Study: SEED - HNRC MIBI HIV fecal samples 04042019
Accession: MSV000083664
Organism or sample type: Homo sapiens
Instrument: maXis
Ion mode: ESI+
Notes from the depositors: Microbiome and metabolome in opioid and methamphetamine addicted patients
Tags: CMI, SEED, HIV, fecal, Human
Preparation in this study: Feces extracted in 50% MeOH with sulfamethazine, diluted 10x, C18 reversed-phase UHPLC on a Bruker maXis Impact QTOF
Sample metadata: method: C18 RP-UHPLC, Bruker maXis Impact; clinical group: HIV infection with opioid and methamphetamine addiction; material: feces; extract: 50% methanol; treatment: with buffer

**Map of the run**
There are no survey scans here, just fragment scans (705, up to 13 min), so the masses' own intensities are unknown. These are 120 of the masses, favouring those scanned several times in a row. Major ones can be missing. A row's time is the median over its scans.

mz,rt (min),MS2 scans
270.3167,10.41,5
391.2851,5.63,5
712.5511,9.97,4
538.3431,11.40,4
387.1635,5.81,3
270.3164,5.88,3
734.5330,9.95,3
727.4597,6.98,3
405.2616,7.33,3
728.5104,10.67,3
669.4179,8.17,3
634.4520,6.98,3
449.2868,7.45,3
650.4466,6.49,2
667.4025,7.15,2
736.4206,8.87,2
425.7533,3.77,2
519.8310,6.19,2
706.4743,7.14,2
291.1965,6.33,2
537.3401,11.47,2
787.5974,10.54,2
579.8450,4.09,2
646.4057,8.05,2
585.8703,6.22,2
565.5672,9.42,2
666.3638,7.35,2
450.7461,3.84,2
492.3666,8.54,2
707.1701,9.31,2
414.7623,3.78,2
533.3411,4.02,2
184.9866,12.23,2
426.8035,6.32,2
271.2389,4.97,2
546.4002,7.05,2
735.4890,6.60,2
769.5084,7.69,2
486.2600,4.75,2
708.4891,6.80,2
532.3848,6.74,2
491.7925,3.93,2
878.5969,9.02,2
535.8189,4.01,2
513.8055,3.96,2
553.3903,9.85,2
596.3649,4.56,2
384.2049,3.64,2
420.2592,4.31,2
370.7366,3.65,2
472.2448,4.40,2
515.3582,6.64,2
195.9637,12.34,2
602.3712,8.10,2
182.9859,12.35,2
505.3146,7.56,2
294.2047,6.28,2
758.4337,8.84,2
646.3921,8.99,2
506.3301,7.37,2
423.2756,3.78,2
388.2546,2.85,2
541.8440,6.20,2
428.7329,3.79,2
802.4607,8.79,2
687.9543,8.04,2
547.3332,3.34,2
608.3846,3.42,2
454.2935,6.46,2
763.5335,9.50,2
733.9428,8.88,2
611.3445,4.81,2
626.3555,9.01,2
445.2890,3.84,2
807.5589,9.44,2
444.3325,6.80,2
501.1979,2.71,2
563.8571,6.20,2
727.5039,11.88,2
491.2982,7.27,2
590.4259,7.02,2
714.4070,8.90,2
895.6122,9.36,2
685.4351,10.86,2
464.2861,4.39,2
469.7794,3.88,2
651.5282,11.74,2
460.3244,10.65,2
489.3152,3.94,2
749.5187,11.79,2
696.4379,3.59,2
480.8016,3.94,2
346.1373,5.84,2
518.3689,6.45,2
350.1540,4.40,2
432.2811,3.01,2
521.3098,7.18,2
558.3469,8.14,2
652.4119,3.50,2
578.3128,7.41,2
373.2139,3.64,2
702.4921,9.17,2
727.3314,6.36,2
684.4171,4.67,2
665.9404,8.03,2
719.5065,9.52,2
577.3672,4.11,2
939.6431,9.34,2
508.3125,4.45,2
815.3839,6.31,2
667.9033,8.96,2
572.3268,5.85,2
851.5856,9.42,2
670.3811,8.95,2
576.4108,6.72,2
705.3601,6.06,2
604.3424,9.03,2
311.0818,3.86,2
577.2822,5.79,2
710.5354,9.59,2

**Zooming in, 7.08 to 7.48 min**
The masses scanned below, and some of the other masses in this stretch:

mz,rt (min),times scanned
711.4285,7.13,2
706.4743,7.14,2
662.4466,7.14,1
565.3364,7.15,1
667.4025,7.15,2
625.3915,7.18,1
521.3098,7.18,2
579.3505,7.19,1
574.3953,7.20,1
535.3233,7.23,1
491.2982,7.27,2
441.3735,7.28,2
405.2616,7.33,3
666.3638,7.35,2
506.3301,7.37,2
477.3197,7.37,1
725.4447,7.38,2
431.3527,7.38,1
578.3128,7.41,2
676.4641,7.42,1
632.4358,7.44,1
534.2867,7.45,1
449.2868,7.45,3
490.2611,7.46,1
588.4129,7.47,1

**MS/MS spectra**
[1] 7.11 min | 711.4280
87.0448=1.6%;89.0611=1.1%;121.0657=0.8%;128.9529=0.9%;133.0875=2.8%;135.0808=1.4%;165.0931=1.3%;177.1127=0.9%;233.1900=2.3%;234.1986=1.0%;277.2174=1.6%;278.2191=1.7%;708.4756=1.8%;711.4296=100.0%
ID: Ion C36H64NaO12+, likely [M+Na]+ of C36H64O12; structure open. Another ion of the same compound would help confirm this.
Assigned peaks:
m/z 711.4296 C36H64NaO12+ (precursor)
m/z 277.2174 C18H29O2+
m/z 234.1986 C16H26O+•
m/z 233.1900 C14H26NaO+
m/z 177.1127 C8H17O4+
m/z 135.0808 C9H11O+
m/z 121.0657 C8H9O+
m/z 89.0611 C4H9O2+
m/z 87.0448 C4H7O2+

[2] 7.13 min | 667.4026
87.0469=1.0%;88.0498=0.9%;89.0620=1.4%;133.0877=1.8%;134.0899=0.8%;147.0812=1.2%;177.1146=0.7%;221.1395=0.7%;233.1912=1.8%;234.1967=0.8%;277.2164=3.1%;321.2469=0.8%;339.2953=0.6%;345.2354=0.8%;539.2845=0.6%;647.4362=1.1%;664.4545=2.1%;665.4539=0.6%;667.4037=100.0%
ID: Ion formula C34H60NaO11+; adduct and structure open. Another ion of the same compound would help confirm this.

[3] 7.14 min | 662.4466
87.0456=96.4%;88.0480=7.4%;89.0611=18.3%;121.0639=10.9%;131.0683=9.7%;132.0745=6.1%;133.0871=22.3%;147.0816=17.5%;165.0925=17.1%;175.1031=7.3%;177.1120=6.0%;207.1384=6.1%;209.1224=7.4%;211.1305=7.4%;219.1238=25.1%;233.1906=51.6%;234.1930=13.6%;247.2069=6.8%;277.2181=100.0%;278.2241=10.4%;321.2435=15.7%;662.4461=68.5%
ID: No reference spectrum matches. Formula: undetermined. Low-mass fragments fit 165.0925 C10H13O2+.

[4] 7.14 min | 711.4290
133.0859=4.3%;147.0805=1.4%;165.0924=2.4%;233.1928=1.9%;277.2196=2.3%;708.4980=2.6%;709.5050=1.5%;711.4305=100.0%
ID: Ion formula C36H64NaO12+; adduct and structure open. Another ion of the same compound would help confirm this.

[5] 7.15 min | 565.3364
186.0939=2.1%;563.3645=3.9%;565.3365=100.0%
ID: Best ion formula, uncertain: C29H50NaO9+. Another ion of the same compound would help confirm this.

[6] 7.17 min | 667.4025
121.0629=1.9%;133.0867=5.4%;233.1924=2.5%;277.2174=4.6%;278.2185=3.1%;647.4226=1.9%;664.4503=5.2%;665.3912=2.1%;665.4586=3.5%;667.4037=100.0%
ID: Ion formula C34H60NaO11+; adduct and structure open. Another ion of the same compound would help confirm this.

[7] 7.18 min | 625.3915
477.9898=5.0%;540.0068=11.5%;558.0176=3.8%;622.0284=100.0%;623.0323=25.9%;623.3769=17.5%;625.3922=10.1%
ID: Best ion formula, uncertain: C32H58NaO10+. Another ion of the same compound would help confirm this. Much of the strong signal is not assigned to this ion.

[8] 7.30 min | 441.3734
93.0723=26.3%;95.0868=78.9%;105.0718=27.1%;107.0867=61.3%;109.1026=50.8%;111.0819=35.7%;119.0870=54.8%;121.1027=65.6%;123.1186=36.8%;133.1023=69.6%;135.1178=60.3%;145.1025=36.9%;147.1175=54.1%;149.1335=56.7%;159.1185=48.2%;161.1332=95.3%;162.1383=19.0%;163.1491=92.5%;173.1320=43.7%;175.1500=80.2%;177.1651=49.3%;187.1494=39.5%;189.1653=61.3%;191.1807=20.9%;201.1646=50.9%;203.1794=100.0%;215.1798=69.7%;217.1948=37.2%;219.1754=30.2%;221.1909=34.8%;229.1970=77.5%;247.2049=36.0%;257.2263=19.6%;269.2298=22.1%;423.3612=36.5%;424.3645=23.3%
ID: Ion formula C30H49O2+; adduct and structure open.
Assigned peaks:
m/z 229.1970 C17H25+
m/z 221.1909 C15H25O+
m/z 219.1754 C15H23O+
m/z 215.1798 C16H23+
m/z 201.1646 C15H21+
m/z 191.1807 C14H23+
m/z 189.1653 C14H21+
m/z 187.1494 C14H19+
m/z 177.1651 C13H21+
m/z 175.1500 C13H19+
m/z 163.1491 C12H19+
m/z 161.1332 C12H17+
m/z 159.1185 C12H15+
m/z 149.1335 C11H17+
m/z 147.1175 C11H15+
m/z 145.1025 C11H13+
m/z 135.1178 C10H15+
m/z 121.1027 C9H13+
m/z 119.0870 C9H11+
m/z 111.0819 C7H11O+
m/z 109.1026 C8H13+
m/z 107.0867 C8H11+
m/z 95.0868 C7H11+

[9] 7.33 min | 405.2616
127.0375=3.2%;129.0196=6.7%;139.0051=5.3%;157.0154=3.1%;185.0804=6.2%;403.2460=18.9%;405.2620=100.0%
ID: Ion C22H38NaO5+, likely [M+Na]+ of C22H38O5; structure open.

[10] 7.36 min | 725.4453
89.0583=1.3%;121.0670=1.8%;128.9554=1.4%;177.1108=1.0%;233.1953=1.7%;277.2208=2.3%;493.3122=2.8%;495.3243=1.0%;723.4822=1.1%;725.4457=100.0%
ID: Ion formula C37H66NaO12+; adduct and structure open. Another ion of the same compound would help confirm this.

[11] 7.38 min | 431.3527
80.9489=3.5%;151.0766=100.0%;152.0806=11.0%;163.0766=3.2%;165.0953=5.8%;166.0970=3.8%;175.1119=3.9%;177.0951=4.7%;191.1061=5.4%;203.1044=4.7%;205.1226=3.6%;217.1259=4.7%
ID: Ion C28H47O3+, likely [M+H]+ of C28H46O3; structure open. This scan alone may not settle the call.
Possible structures for C28H46O3 [M+H]+ (probability):
Cc1c(O)cc2c(c1C)OC(C)(C(=O)CCC(C)CCCC(C)CCCC(C)C)CC2 (in silico) 0.07
Cc1c(O)cc2c(c1C)OC(C)(CCCC(C)CCCC(C)CCCC(C)C)CC2=O 0.04
something else 0.89
Assigned peaks:
m/z 151.0766 C9H11O2+

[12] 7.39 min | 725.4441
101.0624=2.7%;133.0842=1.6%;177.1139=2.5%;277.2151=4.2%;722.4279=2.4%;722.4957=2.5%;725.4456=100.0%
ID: Ion formula C37H66NaO12+; adduct and structure open. Another ion of the same compound would help confirm this.

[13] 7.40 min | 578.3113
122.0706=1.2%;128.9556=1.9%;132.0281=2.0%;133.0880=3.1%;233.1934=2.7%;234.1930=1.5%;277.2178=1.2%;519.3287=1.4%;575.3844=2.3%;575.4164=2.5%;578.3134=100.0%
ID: Best ion formula, uncertain: C29H49NNaO7S+. Another ion of the same compound would help confirm this.

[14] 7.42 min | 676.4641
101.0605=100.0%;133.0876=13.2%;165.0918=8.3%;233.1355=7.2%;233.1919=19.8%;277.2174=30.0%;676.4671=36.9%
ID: Ion C35H66NO11+, likely [M+NH4]+ of C35H62O11; structure open. This scan alone may not settle the call.
Possible structures for C35H62O11 [M+NH4]+ (probability):
CCC(=O)OCCOCCOCCOCCOCCOCCOCCOCCOCCOc1ccc(C(C)(C)CC(C)(C)C)cc1 (in silico) 0.10
something else 0.90
Assigned peaks:
m/z 676.4671 C35H66NO11+ (precursor)
m/z 277.2174 C18H29O2+
m/z 233.1919 C16H25O+
m/z 165.0918 C10H13O2+
m/z 101.0605 C5H9O2+

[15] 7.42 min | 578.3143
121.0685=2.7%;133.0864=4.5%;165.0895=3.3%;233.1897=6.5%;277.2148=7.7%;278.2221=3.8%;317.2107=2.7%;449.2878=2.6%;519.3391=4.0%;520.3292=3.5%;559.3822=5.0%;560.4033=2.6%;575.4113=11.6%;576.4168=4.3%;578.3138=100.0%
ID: Best ion formula, uncertain: C29H49NNaO7S+. Another ion of the same compound would help confirm this.
Assigned peaks:
m/z 578.3138 C29H49NNaO7S+ (precursor)
m/z 317.2107 C18H30NaO3+
m/z 277.2148 C16H30NaO2+
m/z 233.1897 C14H26NaO+
m/z 165.0895 C8H14NaO2+
m/z 121.0685 C5H13OS+

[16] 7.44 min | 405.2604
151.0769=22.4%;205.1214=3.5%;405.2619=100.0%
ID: Best ion formula, uncertain: C22H38NaO5+. This scan alone may not settle the call.
Possible structures for C22H38O5 [M+Na]+ (probability):
misoprostol, CCCCC(C)(O)CC=CC1C(O)CC(=O)C1CCCCCCC(=O)OC 0.17
4-(12-hydroxyoctadec-9-enoxy)-4-oxobut-2-enoic acid, CCCCCCC(O)CC=CCCCCCCCCOC(=O)C=CC(=O)O 0.03
something else 0.80
Assigned peaks:
m/z 405.2619 C22H38NaO5+ (precursor)
m/z 205.1214 C11H18NaO2+
m/z 151.0769 C9H11O2+

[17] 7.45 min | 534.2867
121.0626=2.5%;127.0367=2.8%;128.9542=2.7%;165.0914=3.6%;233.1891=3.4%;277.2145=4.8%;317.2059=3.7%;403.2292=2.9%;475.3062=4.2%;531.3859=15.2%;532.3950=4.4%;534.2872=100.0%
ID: Best ion formula, uncertain: C27H45NNaO6S+. This scan alone may not settle the call.

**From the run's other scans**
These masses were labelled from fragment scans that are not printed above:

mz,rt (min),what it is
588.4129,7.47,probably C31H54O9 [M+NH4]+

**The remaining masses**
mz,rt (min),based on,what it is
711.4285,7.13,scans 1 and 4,probably C36H64O12 [M+Na]+
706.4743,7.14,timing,probably [M+NH4]+ of the molecule that gives 711.4285 (C36H64O12)
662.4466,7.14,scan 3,unknown
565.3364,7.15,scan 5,tentatively C29H50NaO9+
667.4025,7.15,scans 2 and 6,probably C34H60NaO11+
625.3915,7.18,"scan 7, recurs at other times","tentatively C32H58NaO10+ (the spectrum may be mixed) (perhaps background, or a peak's tail)"
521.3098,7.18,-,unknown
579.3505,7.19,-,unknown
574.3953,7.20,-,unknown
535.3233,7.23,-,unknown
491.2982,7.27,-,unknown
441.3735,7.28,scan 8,C30H49O2+
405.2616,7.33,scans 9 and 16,probably C22H38O5 [M+Na]+
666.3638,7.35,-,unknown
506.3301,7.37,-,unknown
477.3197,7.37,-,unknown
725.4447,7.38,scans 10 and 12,probably C37H66NaO12+
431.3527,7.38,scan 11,probably C28H46O3 [M+H]+
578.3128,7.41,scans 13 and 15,tentatively C29H49NNaO7S+
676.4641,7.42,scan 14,probably C35H62O11 [M+NH4]+
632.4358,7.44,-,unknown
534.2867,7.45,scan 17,tentatively C27H45NNaO6S+
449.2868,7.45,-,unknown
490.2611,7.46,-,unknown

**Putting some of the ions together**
- At 7.13 min, 2 masses probably come from one molecule, C36H64O12: 711.4285 [M+Na]+ and 706.4743 [M+NH4]+.